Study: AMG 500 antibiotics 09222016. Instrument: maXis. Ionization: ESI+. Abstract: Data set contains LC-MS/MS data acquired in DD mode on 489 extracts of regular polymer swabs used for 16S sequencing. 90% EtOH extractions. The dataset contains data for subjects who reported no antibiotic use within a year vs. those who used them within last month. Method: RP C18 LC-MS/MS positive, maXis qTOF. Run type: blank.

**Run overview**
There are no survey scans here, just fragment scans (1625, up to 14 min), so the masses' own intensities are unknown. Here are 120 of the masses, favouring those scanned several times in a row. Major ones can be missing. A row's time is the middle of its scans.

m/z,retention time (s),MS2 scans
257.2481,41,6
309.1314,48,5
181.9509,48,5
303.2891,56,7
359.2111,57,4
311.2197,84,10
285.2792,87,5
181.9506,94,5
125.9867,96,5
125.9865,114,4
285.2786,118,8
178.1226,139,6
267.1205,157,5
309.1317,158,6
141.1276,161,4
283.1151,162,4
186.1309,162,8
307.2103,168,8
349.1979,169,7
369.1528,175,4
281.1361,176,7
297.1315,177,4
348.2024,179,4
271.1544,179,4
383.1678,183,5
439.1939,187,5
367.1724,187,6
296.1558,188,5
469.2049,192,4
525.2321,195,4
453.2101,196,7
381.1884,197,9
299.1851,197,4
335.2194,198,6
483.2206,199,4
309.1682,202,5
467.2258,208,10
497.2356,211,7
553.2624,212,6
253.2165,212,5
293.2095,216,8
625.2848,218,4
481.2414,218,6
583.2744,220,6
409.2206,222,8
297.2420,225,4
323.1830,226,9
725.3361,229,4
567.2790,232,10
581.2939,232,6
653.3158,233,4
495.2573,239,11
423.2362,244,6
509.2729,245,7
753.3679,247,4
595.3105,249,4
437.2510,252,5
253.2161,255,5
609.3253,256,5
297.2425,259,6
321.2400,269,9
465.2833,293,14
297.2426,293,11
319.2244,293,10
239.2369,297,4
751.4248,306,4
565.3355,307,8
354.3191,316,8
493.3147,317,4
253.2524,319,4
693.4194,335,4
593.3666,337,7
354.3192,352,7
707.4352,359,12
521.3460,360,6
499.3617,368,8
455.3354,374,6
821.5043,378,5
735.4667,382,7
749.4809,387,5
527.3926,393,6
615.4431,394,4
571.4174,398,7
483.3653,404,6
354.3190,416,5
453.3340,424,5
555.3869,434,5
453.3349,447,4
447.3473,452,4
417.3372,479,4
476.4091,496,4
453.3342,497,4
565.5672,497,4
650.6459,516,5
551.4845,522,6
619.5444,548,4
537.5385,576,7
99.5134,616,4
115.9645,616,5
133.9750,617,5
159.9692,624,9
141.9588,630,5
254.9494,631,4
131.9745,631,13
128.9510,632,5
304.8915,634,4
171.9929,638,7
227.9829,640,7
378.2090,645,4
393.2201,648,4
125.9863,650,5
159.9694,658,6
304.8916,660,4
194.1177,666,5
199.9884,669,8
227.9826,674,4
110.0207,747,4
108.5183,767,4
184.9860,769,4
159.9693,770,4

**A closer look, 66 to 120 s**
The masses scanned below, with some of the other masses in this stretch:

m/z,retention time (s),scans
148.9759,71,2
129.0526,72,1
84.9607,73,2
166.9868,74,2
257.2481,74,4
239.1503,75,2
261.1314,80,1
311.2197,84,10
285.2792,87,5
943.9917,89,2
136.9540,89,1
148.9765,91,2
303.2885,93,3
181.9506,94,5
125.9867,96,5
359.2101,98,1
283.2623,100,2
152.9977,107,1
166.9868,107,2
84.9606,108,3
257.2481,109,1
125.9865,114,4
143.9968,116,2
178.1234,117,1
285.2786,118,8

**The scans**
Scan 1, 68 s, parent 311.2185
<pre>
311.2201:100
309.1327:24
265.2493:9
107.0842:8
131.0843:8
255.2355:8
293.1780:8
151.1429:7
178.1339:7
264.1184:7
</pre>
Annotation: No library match. Formula: undetermined.

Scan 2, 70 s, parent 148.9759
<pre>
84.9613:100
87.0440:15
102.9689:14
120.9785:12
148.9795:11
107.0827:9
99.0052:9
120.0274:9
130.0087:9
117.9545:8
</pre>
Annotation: Reads as inorganic or metal-containing ion.

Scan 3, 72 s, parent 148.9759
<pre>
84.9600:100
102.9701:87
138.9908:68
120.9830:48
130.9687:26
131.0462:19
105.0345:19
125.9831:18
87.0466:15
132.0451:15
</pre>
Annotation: Reads as inorganic or metal-containing ion.

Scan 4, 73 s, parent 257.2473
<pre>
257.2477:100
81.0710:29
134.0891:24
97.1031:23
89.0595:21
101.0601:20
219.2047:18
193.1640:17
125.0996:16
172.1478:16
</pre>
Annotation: Best ion formula, uncertain: C16H33O2+.

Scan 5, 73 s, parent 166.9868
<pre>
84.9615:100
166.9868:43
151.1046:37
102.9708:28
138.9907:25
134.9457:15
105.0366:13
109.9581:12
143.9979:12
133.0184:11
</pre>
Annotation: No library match. Formula: undetermined. Neutral losses: CO to 138.9907, CH2O2 + H2O to 102.9708.

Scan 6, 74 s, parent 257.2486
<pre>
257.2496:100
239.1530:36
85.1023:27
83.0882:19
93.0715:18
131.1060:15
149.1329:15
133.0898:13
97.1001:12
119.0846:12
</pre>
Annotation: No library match. Formula: undetermined.

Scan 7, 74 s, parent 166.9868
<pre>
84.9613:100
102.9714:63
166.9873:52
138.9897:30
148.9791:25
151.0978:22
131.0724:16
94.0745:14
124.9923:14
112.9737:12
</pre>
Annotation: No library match. Formula: undetermined. Neutral losses: CH2O2 + H2O to 102.9714.

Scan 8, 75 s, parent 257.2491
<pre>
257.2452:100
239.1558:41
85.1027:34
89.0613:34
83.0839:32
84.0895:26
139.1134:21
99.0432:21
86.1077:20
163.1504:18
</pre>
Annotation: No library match. Formula: undetermined.

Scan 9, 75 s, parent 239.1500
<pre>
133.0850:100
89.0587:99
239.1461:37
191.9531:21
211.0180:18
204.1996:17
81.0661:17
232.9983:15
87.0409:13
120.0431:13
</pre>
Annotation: Likely pentaethylene glycol, OCCOCCOCCOCCOCCO (C10H22O6, [M+H]+). Class: Organooxygen compounds. This scan alone may not settle the call.
Structure candidates for C10H22O6 [M+H]+, most likely first: 77% pentaethylene glycol, OCCOCCOCCOCCOCCO; 23% not listed
Assigned peaks: m/z 89.0587 C4H9O2+ from *CCOCCO; m/z 133.0850 C6H13O3+ from *CCOCCOCCO; m/z 239.1461 C10H23O6+ (precursor)

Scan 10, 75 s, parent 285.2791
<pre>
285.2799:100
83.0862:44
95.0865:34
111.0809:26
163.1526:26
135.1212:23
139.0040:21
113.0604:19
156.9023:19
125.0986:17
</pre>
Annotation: Composition C18H37O2+; not identified further. Some main peaks are unassigned, so the spectrum may be mixed.

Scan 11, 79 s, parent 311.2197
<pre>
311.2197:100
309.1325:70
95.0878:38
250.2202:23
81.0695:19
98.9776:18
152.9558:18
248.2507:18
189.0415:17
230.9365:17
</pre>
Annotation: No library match. Formula: undetermined. Small ions: 81.0695 C6H9+.

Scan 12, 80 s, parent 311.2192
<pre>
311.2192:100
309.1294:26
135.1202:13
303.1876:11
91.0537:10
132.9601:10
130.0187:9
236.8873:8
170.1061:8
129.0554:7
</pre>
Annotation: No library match. Formula: undetermined. Small ions: 91.0537 C7H7+. Commonly read as 91.0537 (benzyl or tropylium), though other structures fit.

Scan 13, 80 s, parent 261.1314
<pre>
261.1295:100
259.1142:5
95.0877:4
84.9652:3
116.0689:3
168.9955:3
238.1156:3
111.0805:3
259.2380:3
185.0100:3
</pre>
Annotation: Best ion formula, uncertain: C10H22NaO6+. This ion alone may not settle the call.

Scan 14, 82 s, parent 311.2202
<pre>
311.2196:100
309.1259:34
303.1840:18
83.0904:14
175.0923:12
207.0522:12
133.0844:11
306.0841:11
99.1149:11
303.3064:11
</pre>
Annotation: Best ion formula, uncertain: C18H31O4+. The call may need more than this one scan. Some main peaks are unassigned, so the spectrum may be mixed.

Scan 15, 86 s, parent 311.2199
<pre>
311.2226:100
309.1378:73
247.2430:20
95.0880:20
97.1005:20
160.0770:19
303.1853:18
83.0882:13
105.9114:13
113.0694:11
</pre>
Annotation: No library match. Formula: undetermined. Small ions: 97.1005 C7H13+.

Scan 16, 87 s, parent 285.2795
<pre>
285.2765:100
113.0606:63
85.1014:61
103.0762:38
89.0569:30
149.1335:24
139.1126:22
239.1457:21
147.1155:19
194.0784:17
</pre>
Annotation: Best ion formula, uncertain: C18H37O2+.

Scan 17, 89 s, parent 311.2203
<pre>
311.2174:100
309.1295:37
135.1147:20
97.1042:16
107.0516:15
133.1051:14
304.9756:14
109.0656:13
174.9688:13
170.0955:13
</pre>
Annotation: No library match. Formula: undetermined. Small ions: 109.0656 C7H9O+.

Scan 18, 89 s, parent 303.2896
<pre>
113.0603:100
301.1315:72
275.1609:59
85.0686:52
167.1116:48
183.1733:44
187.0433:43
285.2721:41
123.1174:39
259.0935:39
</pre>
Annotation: Best ion formula, uncertain: C18H39O3+. This ion alone may not settle the call. Some main peaks are unassigned, so the spectrum may be mixed.

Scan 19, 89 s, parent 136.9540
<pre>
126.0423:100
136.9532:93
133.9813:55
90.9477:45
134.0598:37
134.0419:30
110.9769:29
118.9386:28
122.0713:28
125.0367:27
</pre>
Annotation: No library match. Formula: undetermined. Neutral losses: CH2O2 to 90.9477.

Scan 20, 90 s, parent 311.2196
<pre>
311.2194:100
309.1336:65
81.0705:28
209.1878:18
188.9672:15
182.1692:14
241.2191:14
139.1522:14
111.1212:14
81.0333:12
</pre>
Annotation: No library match. Formula: undetermined. Small ions: 81.0705 C6H9+.

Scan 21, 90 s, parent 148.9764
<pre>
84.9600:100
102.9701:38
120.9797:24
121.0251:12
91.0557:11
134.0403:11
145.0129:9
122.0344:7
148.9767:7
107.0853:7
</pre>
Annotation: Reads as inorganic or metal-containing ion.

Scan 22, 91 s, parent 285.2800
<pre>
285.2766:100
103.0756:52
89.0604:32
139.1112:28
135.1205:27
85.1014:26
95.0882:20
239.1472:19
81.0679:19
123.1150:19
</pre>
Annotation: Best ion formula, uncertain: C18H37O2+. Some main peaks are unassigned, so the spectrum may be mixed.

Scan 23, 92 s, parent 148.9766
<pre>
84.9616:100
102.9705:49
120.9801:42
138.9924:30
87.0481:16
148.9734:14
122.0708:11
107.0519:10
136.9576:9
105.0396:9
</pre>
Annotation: Reads as inorganic or metal-containing ion.

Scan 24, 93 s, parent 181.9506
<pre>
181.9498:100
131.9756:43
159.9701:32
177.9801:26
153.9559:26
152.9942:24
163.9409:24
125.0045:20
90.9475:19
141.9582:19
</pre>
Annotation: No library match. Formula: undetermined. Neutral losses: H2O to 163.9409, CO to 153.9559.

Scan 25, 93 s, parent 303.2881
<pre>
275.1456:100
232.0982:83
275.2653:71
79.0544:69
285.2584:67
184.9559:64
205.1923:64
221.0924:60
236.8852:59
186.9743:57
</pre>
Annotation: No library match. Formula: undetermined. Small ions: 79.0544 C6H7+.

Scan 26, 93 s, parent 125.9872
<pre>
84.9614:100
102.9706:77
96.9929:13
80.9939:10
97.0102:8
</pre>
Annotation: Reads as inorganic or metal-containing ion. This scan alone may not settle the call.

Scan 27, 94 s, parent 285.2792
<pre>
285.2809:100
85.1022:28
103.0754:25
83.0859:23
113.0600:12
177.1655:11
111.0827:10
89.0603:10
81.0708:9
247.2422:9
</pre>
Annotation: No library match. Formula: undetermined. Small ions: 89.0603 C4H9O2+, 83.0859 C6H11+, 81.0708 C6H9+. Commonly read as 89.0603 (polyethylene glycol unit), though other structures fit.

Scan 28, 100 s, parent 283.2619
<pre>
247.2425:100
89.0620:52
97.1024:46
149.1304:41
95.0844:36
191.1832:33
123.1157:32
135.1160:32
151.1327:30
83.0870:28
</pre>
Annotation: Best ion formula, uncertain: C18H35O2+. Some main peaks are unassigned, so the spectrum may be mixed.

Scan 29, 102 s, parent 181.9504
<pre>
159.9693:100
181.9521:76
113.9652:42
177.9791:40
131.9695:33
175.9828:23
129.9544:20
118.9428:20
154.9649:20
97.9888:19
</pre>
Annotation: Reads as inorganic or metal-containing ion. This scan alone may not settle the call.

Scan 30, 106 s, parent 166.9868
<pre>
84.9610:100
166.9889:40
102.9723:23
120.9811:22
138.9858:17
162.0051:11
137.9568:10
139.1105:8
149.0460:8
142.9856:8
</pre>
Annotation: Reads as inorganic or metal-containing ion.

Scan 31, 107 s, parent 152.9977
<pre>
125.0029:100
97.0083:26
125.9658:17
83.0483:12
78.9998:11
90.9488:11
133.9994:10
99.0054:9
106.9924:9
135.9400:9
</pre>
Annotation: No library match. Formula: undetermined. Neutral losses: CO to 125.0029.

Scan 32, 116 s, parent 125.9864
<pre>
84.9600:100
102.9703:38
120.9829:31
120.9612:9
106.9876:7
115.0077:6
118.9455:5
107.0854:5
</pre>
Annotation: Probably not a sample metabolite as such: calcium adduct ion, CaC3H4NO2+.

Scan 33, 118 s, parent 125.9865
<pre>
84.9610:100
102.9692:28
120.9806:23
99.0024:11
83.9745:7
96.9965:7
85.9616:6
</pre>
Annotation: Probably not a sample metabolite as such: calcium adduct ion, CaC3H4NO2+.

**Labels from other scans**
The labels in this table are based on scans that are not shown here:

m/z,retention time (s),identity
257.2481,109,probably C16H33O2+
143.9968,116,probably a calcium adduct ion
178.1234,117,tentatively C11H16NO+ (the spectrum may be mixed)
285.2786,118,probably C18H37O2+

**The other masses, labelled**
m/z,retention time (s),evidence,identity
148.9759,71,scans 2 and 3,probably an inorganic or metal-containing ion
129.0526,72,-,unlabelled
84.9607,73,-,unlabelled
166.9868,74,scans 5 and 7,unlabelled
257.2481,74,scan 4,tentatively C16H33O2+
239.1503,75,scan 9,"likely pentaethylene glycol, C10H22O6 [M+H]+, usually a lab contaminant"
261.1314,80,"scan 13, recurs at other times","tentatively C10H22NaO6+ (perhaps background, or a peak's tail)"
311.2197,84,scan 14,tentatively C18H31O4+ (the spectrum may be mixed)
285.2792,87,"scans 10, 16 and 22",probably C18H37O2+ (the spectrum may be mixed)
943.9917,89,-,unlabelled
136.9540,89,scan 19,unlabelled
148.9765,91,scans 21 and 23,probably an inorganic or metal-containing ion
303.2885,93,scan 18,tentatively C18H39O3+ (the spectrum may be mixed)
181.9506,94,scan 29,probably an inorganic or metal-containing ion
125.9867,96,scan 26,probably an inorganic or metal-containing ion
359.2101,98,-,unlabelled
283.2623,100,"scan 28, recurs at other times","tentatively C18H35O2+ (the spectrum may be mixed) (perhaps background, or a peak's tail)"
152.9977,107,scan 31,unlabelled
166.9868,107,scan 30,probably an inorganic or metal-containing ion
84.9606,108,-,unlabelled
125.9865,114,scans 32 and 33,probably a calcium adduct ion